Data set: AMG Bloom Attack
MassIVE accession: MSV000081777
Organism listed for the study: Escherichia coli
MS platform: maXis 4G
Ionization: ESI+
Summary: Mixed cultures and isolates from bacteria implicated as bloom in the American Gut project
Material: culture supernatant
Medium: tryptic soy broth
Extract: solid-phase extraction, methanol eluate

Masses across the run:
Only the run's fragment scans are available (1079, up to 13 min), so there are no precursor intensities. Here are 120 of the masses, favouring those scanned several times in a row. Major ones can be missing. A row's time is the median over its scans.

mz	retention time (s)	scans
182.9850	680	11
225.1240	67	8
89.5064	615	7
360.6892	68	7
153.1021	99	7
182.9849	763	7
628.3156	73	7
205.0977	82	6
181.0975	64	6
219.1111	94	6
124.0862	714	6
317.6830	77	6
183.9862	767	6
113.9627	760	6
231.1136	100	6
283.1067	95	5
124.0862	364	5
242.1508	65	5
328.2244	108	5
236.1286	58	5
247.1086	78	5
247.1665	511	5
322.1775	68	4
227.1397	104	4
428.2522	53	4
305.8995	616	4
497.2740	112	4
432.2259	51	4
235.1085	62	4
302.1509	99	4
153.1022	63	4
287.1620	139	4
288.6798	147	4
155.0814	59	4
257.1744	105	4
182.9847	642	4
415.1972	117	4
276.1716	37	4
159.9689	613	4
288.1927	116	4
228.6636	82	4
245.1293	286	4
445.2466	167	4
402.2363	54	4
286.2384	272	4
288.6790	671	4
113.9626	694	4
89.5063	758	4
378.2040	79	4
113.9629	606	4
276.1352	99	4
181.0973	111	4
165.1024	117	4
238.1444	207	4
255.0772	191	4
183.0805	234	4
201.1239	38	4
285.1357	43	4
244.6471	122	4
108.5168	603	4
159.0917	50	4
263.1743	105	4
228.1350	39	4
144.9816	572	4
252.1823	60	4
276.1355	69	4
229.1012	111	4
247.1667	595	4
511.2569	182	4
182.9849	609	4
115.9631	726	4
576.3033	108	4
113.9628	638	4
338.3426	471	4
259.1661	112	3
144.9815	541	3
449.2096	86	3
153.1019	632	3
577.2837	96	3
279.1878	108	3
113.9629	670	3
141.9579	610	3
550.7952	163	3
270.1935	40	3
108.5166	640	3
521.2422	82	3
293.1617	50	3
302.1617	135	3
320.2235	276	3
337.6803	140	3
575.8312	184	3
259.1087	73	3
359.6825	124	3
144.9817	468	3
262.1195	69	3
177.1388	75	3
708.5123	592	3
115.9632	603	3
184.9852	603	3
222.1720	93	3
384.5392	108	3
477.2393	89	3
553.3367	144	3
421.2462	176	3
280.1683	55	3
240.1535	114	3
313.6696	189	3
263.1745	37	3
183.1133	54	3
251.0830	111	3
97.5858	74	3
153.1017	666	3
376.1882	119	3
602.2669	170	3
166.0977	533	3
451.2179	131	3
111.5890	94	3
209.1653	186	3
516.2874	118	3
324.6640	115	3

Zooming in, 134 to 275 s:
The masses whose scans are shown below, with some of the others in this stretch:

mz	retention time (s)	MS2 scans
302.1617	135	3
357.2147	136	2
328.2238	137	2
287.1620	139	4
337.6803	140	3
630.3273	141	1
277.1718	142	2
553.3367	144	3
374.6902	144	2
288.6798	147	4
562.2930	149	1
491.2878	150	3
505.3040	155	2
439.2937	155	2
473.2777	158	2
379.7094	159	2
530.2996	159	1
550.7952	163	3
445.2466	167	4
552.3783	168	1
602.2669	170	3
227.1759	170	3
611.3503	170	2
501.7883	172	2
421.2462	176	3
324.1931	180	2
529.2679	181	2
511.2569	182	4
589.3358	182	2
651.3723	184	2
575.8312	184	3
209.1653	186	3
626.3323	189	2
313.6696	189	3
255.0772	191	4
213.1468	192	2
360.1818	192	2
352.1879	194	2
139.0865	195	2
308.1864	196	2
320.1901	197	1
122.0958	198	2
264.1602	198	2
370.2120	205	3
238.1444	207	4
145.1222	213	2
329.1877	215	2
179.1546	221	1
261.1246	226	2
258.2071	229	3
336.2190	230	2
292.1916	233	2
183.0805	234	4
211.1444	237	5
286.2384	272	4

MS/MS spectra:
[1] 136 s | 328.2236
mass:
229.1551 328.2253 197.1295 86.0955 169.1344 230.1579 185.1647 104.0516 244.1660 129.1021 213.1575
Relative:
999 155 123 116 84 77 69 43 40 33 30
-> Ion C16H30N3O4+, likely [M+H]+ of C16H29N3O4; structure open. Class: Carboxylic acids and derivatives.
Chance of each structure for C16H29N3O4 [M+H]+:
- 44% Diprotin B, CC(C)CC(NC(=O)C1CCCN1C(=O)C(N)C(C)C)C(=O)O
- 30% CCC(C)C(NC(=O)C1CCCN1C(=O)C(N)C(C)C)C(=O)O
- 26% not listed
Fragment ions:
- 328.2253: C16H30N3O4+ (precursor)
- 229.1551: C11H21N2O3+ loss of C5H9NO
- 197.1295: C10H17N2O2+
- 185.1647: C10H21N2O+
- 169.1344: C9H17N2O+
- 86.0955: C5H12N+

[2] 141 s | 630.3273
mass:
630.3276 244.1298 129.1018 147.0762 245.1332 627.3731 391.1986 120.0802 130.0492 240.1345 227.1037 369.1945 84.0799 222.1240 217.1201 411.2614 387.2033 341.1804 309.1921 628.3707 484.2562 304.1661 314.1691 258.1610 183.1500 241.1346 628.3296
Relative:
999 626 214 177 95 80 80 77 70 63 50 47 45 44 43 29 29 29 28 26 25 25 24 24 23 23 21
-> Ion C30H44N7O8+, likely [M+H]+ of C30H43N7O8; structure open. Class: Polypeptides.
Chance of each structure for C30H43N7O8 [M+H]+:
- 23% NCCCCC(NC(=O)C1CCC(=O)N1)C(=O)NC(Cc1ccccc1)C(=O)N1CCCC1C(=O)NC(CCC(N)=O)C(=O)O (in silico)
- 77% not listed
Fragment ions:
- 630.3276: C30H44N7O8+ (precursor)
- 240.1345: C11H18N3O3+
- 222.1240: C11H16N3O2+
- 147.0762: C5H11N2O3+
- 130.0492: C5H8NO3+
- 129.1018: C6H13N2O+
- 120.0802: C8H10N+
- 84.0799: C5H10N+

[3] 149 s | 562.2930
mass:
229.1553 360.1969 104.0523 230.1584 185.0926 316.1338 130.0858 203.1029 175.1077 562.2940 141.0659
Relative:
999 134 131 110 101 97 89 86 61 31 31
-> Ion C24H44N5O8S+, likely [M+H]+ of C24H43N5O8S; structure open.
Fragment ions:
- 562.2940: C24H44N5O8S+ (precursor)
- 316.1338: C13H22N3O4S+
- 229.1553: C11H21N2O3+
- 203.1029: C8H15N2O4+
- 185.0926: C8H13N2O3+
- 175.1077: C7H15N2O3+
- 130.0858: C6H12NO2+
- 104.0523: C4H10NS+

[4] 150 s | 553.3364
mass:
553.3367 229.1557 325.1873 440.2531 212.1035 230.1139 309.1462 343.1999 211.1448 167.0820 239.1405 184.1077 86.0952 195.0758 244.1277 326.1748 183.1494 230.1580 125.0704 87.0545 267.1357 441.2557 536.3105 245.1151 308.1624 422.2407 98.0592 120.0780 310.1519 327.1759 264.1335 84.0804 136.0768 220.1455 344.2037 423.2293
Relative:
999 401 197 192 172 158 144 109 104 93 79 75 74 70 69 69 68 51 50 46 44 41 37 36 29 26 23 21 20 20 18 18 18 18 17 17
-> Ion C26H45N6O7+, likely [M+H]+ of C26H44N6O7; structure open.
Fragment ions:
- 553.3367: C26H45N6O7+ (precursor)
- 536.3105: C26H42N5O7+ loss of NH3
- 325.1873: C15H25N4O4+
- 309.1462: C15H21N2O5+
- 308.1624: C15H22N3O4+
- 264.1335: C13H18N3O3+
- 244.1277: C10H18N3O4+
- 230.1139: C9H16N3O4+
- 229.1557: C11H21N2O3+
- 212.1035: C9H14N3O3+
- 211.1448: C11H19N2O2+
- 195.0758: C9H11N2O3+
- 184.1077: C8H14N3O2+
- 183.1494: C10H19N2O+
- 167.0820: C8H11N2O2+
- 136.0768: C8H10NO+
- 125.0704: C6H9N2O+
- 98.0592: C5H8NO+
- 87.0545: C3H7N2O+
- 86.0952: C5H12N+
- 84.0804: C5H10N+

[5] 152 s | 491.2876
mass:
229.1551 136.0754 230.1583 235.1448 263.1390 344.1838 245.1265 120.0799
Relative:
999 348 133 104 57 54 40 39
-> Ion C25H39N4O6+, likely [M+H]+ of C25H38N4O6; structure open. Class: Carboxylic acids and derivatives.
Chance of each structure for C25H38N4O6 [M+H]+:
- 46% tyrosyl-l-valyl-l-prolyl-l-leucine, CC(C)CC(NC(=O)C1CCCN1C(=O)C(NC(=O)C(N)Cc1ccc(O)cc1)C(C)C)C(=O)O
- 9% CCC(C)C(NC(=O)C1CCCN1C(=O)C(NC(=O)C(N)Cc1ccc(O)cc1)C(C)C)C(=O)O (in silico)
- 45% not listed
Fragment ions:
- 263.1390: C14H19N2O3+
- 235.1448: C13H19N2O2+
- 229.1551: C11H21N2O3+
- 136.0754: C8H10NO+

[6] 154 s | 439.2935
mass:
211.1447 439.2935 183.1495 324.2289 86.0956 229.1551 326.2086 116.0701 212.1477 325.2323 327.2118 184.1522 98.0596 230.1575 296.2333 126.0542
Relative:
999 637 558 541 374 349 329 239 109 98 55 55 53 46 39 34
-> Ion C22H39N4O5+, likely [M+H]+ of C22H38N4O5; structure open. Class: Polypeptides.
Chance of each structure for C22H38N4O5 [M+H]+:
- 7% CC(C)CC(N)C(=O)N1CCCC1C(=O)NC(CC(C)C)C(=O)N1CCCC1C(=O)O (in silico)
- 4% CCC(C)C(N)C(=O)N1CCCC1C(=O)NC(CC(C)C)C(=O)N1CCCC1C(=O)O (in silico)
- 3% CCC(C)C(NC(=O)C1CCCN1C(=O)C(N)CC(C)C)C(=O)N1CCCC1C(=O)O (in silico)
- 86% not listed
Fragment ions:
- 439.2935: C22H39N4O5+ (precursor)
- 324.2289: C17H30N3O3+
- 229.1551: C11H21N2O3+
- 211.1447: C11H19N2O2+
- 183.1495: C10H19N2O+
- 116.0701: C5H10NO2+
- 98.0596: C5H8NO+
- 86.0956: C5H12N+

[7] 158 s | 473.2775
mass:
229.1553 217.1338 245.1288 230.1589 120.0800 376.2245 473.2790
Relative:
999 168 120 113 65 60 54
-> Ion C25H37N4O5+, likely [M+H]+ of C25H36N4O5; structure open. Class: Polypeptides.
Chance of each structure for C25H36N4O5 [M+H]+:
- 19% CCC(C)C(NC(=O)C1CCCN1C(=O)C(Cc1ccccc1)NC(=O)C1CCCN1)C(=O)O (in silico)
- 3% CC(C)CC(NC(=O)C1CCCN1C(=O)C(Cc1ccccc1)NC(=O)C1CCCN1)C(=O)O (in silico)
- 78% not listed
Fragment ions:
- 473.2790: C25H37N4O5+ (precursor)
- 376.2245: C20H30N3O4+ loss of C5H7NO
- 245.1288: C14H17N2O2+
- 229.1553: C11H21N2O3+
- 217.1338: C13H17N2O+
- 120.0800: C8H10N+

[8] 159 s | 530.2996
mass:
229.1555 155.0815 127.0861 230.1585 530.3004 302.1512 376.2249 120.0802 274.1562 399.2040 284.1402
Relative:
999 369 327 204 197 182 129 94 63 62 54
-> Ion C27H40N5O6+, likely [M+H]+ of C27H39N5O6; structure open. Class: Polypeptides.
Chance of each structure for C27H39N5O6 [M+H]+:
- 49% CCC(C)C(NC(=O)C1CCCN1C(=O)C(Cc1ccccc1)NC(=O)C1CCCN1C(=O)CN)C(=O)O
- 21% CC(C)CC(NC(=O)C1CCCN1C(=O)C(Cc1ccccc1)NC(=O)C1CCCN1C(=O)CN)C(=O)O
- 30% not listed
Fragment ions:
- 530.3004: C27H40N5O6+ (precursor)
- 302.1512: C16H20N3O3+
- 229.1555: C11H21N2O3+
- 155.0815: C7H11N2O2+
- 127.0861: C6H11N2O+
- 120.0802: C8H10N+

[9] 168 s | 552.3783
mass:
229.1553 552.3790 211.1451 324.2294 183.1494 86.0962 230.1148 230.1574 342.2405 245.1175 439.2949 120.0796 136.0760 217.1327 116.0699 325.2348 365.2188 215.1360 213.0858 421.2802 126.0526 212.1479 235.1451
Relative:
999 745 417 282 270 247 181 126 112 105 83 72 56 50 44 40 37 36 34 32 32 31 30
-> Ion C28H50N5O6+, likely [M+H]+ of C28H49N5O6; structure open.
Chance of each structure for C28H49N5O6 [M+H]+:
- 33% CC(C)CC(N)C(=O)N1CCCC1C(=O)NC(CC(C)C)C(=O)N1CCCC1C(=O)NC(CC(C)C)C(=O)O
- 10% CCC(C)C(N)C(=O)N1CCCC1C(=O)NC(C(=O)N1CCCC1C(=O)NC(C(=O)O)C(C)CC)C(C)CC (in silico)
- 57% not listed
Fragment ions:
- 552.3790: C28H50N5O6+ (precursor)
- 324.2294: C17H30N3O3+
- 245.1175: C15H17O3+
- 229.1553: C11H21N2O3+
- 217.1327: C13H17N2O+
- 211.1451: C11H19N2O2+
- 183.1494: C10H19N2O+
- 136.0760: C8H10NO+
- 120.0796: C8H10N+
- 116.0699: C5H10NO2+
- 86.0962: C5H12N+

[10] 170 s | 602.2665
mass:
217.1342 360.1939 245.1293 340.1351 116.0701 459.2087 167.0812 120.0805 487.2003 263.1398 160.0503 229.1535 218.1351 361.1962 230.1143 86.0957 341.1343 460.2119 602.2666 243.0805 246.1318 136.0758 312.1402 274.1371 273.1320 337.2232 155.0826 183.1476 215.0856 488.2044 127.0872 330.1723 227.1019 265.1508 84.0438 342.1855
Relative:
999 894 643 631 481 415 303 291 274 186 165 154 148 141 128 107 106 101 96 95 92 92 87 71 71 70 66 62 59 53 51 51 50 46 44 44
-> Ion C29H40N5O7S+, likely [M+H]+ of C29H39N5O7S; structure open. Class: Polypeptides.
Chance of each structure for C29H39N5O7S [M+H]+:
- 21% CSCCC(NC(=O)C1CCC(=O)N1)C(=O)N1CCCC1C(=O)NC(Cc1ccccc1)C(=O)N1CCCC1C(=O)O (in silico)
- 79% not listed
Fragment ions:
- 602.2666: C29H40N5O7S+ (precursor)
- 265.1508: C9H21N4O5+
- 230.1143: C9H16N3O4+
- 229.1535: C11H21N2O3+
- 227.1019: C10H15N2O4+
- 217.1342: C13H17N2O+
- 167.0812: C8H11N2O2+
- 160.0503: C8H6N3O+
- 155.0826: C7H11N2O2+
- 136.0758: C8H10NO+
- 127.0872: C6H11N2O+
- 120.0805: C8H10N+
- 116.0701: C5H10NO2+
- 86.0957: C5H12N+
- 84.0438: C4H6NO+

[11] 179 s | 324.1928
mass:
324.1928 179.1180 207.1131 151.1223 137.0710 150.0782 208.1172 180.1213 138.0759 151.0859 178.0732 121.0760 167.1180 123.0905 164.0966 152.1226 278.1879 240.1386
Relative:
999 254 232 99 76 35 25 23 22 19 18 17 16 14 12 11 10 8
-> Ion C16H26N3O4+, likely [M+H]+ of C16H25N3O4; structure open. Class: Carboxylic acids and derivatives.
Fragment ions:
- 324.1928: C16H26N3O4+ (precursor)
- 207.1131: C11H15N2O2+
- 179.1180: C10H15N2O+
- 167.1180: C9H15N2O+
- 151.1223: C9H15N2+
- 151.0859: C8H11N2O+
- 137.0710: C7H9N2O+
- 123.0905: C7H11N2+
- 121.0760: C7H9N2+

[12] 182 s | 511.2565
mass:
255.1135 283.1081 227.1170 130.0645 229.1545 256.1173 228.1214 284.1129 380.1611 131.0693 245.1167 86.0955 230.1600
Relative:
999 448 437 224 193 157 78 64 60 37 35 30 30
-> Ion C27H35N4O6+, likely [M+H]+ of C27H34N4O6; structure open.
Fragment ions:
- 283.1081: C16H15N2O3+
- 255.1135: C15H15N2O2+
- 229.1545: C11H21N2O3+
- 227.1170: C14H15N2O+
- 130.0645: C9H8N+

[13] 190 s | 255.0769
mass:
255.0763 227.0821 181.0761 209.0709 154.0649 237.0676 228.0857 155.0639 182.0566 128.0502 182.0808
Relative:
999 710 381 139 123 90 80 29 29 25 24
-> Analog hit: 11-Hydroxycanthin-6-one | O=c1cccc2c1c1cc[nH]c3ccc(=O)n2c31 | [M+H]+ | delta +18.0106 | +H2O. Ion formula C14H11N2O3+. The scaffold is a hypothesis.
Fragment ions:
- 255.0763: C14H11N2O3+ (precursor)
- 237.0676: C14H9N2O2+ loss of H2O
- 227.0821: C13H11N2O2+ loss of CO
- 209.0709: C13H9N2O+ loss of CH2O2
- 181.0761: C12H9N2+ loss of C2H2O3
- 154.0649: C11H8N+
- 128.0502: C9H6N+

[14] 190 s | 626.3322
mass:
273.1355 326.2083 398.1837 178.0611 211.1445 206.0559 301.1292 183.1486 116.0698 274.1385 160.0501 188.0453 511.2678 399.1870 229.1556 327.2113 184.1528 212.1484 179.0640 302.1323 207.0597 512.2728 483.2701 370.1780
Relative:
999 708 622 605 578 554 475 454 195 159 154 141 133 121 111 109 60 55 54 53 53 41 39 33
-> Ion C31H44N7O7+, likely [M+H]+ of C31H43N7O7; structure open. Class: Carboxylic acids and derivatives.
Fragment ions:
- 398.1837: C20H24N5O4+
- 229.1556: C11H21N2O3+
- 211.1445: C11H19N2O2+
- 206.0559: C9H8N3O3+
- 188.0453: C9H6N3O2+
- 183.1486: C10H19N2O+
- 178.0611: C8H8N3O2+
- 160.0501: C8H6N3O+
- 116.0698: C5H10NO2+

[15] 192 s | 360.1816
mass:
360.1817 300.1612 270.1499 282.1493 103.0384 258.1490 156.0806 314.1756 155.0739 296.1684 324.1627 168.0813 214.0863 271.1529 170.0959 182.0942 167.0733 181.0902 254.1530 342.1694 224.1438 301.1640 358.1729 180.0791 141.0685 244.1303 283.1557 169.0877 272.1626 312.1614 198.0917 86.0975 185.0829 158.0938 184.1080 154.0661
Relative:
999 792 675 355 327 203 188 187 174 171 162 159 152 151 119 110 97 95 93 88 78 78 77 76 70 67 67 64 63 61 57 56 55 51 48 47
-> Ion C20H26NO5+, likely [M+H]+ of C20H25NO5; structure open.
Fragment ions:
- 360.1817: C20H26NO5+ (precursor)
- 342.1694: C20H24NO4+ loss of H2O
- 314.1756: C19H24NO3+ loss of CH2O2
- 312.1614: C19H22NO3+ loss of CH4O2
- 300.1612: C18H22NO3+ loss of C2H4O2
- 283.1557: C15H23O5+ loss of C5H3N
- 282.1493: C18H20NO2+ loss of C2H6O3
- 272.1626: C17H22NO2+ loss of C3H4O3
- 270.1499: C17H20NO2+ loss of C3H6O3
- 258.1490: C16H20NO2+
- 254.1530: C17H20NO+
- 224.1438: C16H18N+
- 214.0863: C13H12NO2+
- 198.0917: C13H12NO+
- 180.0791: C13H10N+
- 170.0959: C12H12N+
- 168.0813: C12H10N+
- 156.0806: C11H10N+
- 154.0661: C11H8N+
- 141.0685: C11H9+
- 103.0384: C4H7O3+
- 86.0975: C5H12N+

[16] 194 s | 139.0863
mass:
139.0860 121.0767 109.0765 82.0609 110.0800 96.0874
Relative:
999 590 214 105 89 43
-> Ion C7H11N2O+, likely [M+H]+ of C7H10N2O; structure open.
Chance of each structure for C7H10N2O [M+H]+:
- 16% (5-ethenyl-1-methylimidazol-2-yl)methanol, C=Cc1cnc(CO)n1C
- 7% (5,6-dimethylpyrimidin-4-yl)methanol, Cc1ncnc(CO)c1C
- 5% 3-(2-methyl-1H-imidazol-5-yl)prop-2-en-1-ol, Cc1ncc(C=CCO)[nH]1
- 72% not listed
Fragment ions:
- 139.0860: C7H11N2O+ (precursor)
- 121.0767: C7H9N2+ loss of H2O
- 109.0765: C6H9N2+ loss of CH2O

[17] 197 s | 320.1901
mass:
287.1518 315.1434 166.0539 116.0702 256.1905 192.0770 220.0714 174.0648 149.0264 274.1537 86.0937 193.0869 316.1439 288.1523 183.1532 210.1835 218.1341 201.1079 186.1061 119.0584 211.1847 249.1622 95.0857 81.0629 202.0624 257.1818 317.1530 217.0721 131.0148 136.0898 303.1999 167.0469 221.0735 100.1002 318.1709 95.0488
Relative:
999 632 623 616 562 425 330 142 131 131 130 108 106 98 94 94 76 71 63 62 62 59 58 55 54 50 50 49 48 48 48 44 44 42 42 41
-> Ion C15H30NO4S+, likely [M+H]+ of C15H29NO4S; structure open. Class: Carboxylic acids and derivatives.
Chance of each structure for C15H29NO4S [M+H]+:
- 10% 2-(decanoylamino)-4-methylsulfinylbutanoic acid, CCCCCCCCCC(=O)NC(CCS(C)=O)C(=O)O (in silico)
- 90% not listed
Fragment ions:
- 256.1905: C14H26NO3+ loss of CH4OS
- 210.1835: C13H24NO+
- 166.0539: C5H12NO3S+
- 149.0264: C5H9O3S+
- 131.0148: C5H7O2S+
- 116.0702: C5H10NO2+
- 95.0857: C7H11+
- 95.0488: C6H7O+

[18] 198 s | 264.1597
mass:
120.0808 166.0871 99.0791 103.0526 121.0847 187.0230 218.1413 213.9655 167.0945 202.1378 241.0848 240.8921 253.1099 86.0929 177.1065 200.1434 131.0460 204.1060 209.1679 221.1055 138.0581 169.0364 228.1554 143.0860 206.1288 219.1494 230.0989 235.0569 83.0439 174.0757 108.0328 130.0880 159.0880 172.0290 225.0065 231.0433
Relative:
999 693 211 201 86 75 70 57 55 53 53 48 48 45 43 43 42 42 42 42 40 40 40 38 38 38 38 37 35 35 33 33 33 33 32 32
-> C15H21NO3, [M+H]+: Phe-C6:0 or an isomer (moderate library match). CCCCCC(=O)NC(Cc1ccccc1)C(=O)O.
Fragment ions:
- 166.0871: C9H12NO2+ loss of C6H10O
- 120.0808: C8H10N+
- 103.0526: C8H7+
- 99.0791: C6H11O+

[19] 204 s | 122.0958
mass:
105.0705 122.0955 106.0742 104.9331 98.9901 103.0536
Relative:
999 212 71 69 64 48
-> Ion formula C8H12N+; adduct and structure open. Class: Benzene and substituted derivatives.
Fragment ions:
- 122.0955: C8H12N+ (precursor)
- 105.0705: C8H9+ loss of NH3

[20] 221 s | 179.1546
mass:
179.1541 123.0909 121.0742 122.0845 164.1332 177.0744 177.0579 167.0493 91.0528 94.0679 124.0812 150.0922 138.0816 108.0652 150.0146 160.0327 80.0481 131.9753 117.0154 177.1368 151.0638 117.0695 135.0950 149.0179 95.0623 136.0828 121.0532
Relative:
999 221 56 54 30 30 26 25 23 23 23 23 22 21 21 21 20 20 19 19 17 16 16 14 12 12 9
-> Ion C11H19N2+, likely [M+H]+ of C11H18N2; structure open.
Chance of each structure for C11H18N2 [M+H]+:
- 13% Cc1cnc(C)c(CCC(C)C)n1
- 4% 2,5-Dimethyl-3-(2-methylbutyl)pyrazine, CCC(C)Cc1nc(C)cnc1C
- 4% CC(C)Cc1cnc(C(C)C)cn1
- 79% not listed
Fragment ions:
- 179.1541: C11H19N2+ (precursor)
- 123.0909: C7H11N2+ loss of C4H8
- 91.0528: C7H7+ loss of C4H12N2
- 80.0481: C5H6N+ loss of C6H13N

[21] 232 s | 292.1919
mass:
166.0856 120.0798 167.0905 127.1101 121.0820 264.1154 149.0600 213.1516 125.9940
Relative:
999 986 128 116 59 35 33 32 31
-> C17H25NO3, [M+H]+: Phe-C8:0 or an isomer (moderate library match). CCCCCCCC(=O)NC(Cc1ccccc1)C(=O)O.
Fragment ions:
- 166.0856: C9H12NO2+
- 149.0600: C9H9O2+
- 127.1101: C8H15O+
- 120.0798: C8H10N+

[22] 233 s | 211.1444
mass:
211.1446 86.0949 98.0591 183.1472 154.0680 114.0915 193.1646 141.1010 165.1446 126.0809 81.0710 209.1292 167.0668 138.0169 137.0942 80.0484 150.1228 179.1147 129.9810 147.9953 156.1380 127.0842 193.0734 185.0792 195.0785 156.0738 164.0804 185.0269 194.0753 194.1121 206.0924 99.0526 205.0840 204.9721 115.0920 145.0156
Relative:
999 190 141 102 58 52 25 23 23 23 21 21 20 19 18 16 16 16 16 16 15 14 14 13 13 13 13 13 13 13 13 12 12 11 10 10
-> Ion formula C11H19N2O2+; adduct and structure open. Class: Carboxylic acids and derivatives.
Chance of each structure for C11H18N2O2 [M+H]+:
- 34% Cyclo(proline-leucine), CC(C)CC1NC(=O)C2CCCN2C1=O
- 66% not listed
Fragment ions:
- 211.1446: C11H19N2O2+ (precursor)
- 183.1472: C10H19N2O+ loss of CO
- 156.1380: C9H18NO+ loss of C2HNO
- 141.1010: C7H13N2O+ loss of C4H6O
- 114.0915: C6H12NO+ loss of C5H7NO
- 98.0591: C5H8NO+
- 86.0949: C5H12N+
- 81.0710: C6H9+
- 80.0484: C5H6N+

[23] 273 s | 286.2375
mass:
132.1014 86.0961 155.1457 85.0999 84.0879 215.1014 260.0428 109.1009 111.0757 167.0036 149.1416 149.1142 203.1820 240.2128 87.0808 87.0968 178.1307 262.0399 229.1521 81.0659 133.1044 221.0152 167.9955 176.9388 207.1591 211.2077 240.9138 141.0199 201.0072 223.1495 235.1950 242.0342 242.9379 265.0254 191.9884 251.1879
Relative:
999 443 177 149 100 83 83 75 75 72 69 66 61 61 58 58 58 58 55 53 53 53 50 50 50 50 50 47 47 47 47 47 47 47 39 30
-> Ion C16H32NO3+, likely [M+H]+ of C16H31NO3; structure open. Class: Carboxylic acids and derivatives.
Chance of each structure for C16H31NO3 [M+H]+:
- 41% Leu-C10:0, CCCCCCCCCC(=O)NC(CC(C)C)C(=O)O
- 8% 2-(decanoylamino)hexanoic acid, CCCCCCCCCC(=O)NC(CCCC)C(=O)O
- 4% 2-(decanoylamino)-3-methylpentanoic acid, CCCCCCCCCC(=O)NC(C(=O)O)C(C)CC (in silico)
- 47% not listed
Fragment ions:
- 132.1014: C6H14NO2+
- 109.1009: C8H13+
- 87.0808: C5H11O+
- 86.0961: C5H12N+
- 85.0999: C6H13+

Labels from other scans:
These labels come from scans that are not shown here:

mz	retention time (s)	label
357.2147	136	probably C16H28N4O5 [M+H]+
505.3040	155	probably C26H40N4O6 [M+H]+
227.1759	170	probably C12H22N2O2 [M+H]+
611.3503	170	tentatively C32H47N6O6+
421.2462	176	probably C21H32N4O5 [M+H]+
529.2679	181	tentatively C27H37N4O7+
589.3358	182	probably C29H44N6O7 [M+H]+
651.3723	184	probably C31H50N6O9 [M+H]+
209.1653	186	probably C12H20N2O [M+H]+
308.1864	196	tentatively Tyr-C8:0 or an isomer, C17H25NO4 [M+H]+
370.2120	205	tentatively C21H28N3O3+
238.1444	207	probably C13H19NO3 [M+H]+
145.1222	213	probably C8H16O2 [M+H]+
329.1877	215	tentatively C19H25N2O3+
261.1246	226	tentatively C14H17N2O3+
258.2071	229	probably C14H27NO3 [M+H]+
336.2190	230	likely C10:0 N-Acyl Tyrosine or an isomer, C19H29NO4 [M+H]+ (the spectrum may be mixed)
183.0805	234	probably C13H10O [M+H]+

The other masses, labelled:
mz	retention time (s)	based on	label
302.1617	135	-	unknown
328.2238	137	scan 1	probably C16H29N3O4 [M+H]+
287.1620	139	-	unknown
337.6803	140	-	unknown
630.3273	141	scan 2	probably C30H43N7O8 [M+H]+
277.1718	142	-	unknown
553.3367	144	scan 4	probably C26H44N6O7 [M+H]+
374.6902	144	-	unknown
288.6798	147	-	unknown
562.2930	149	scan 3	probably C24H43N5O8S [M+H]+
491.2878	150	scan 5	probably C25H38N4O6 [M+H]+
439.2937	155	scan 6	probably C22H38N4O5 [M+H]+
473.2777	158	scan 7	probably C25H36N4O5 [M+H]+
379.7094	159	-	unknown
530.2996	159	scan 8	probably C27H39N5O6 [M+H]+
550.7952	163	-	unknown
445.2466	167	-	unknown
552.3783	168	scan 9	probably C28H49N5O6 [M+H]+
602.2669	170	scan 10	probably C29H39N5O7S [M+H]+
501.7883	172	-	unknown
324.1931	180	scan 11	probably C16H25N3O4 [M+H]+
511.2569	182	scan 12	probably C27H34N4O6 [M+H]+
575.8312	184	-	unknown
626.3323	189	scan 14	probably C31H43N7O7 [M+H]+
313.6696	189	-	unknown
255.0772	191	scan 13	C14H11N2O3+
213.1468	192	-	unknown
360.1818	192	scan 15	probably C20H25NO5 [M+H]+
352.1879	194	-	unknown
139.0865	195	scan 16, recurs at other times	probably C7H10N2O [M+H]+ (perhaps background, or a peak's tail)
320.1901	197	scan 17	probably C15H29NO4S [M+H]+
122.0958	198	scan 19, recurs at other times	C8H12N+ (perhaps background, or a peak's tail)
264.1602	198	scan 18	tentatively Phe-C6:0 or an isomer, C15H21NO3 [M+H]+
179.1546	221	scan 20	probably C11H18N2 [M+H]+
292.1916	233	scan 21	tentatively Phe-C8:0 or an isomer, C17H25NO3 [M+H]+
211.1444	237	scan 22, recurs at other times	C11H19N2O2+ (perhaps background, or a peak's tail)
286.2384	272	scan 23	probably C16H31NO3 [M+H]+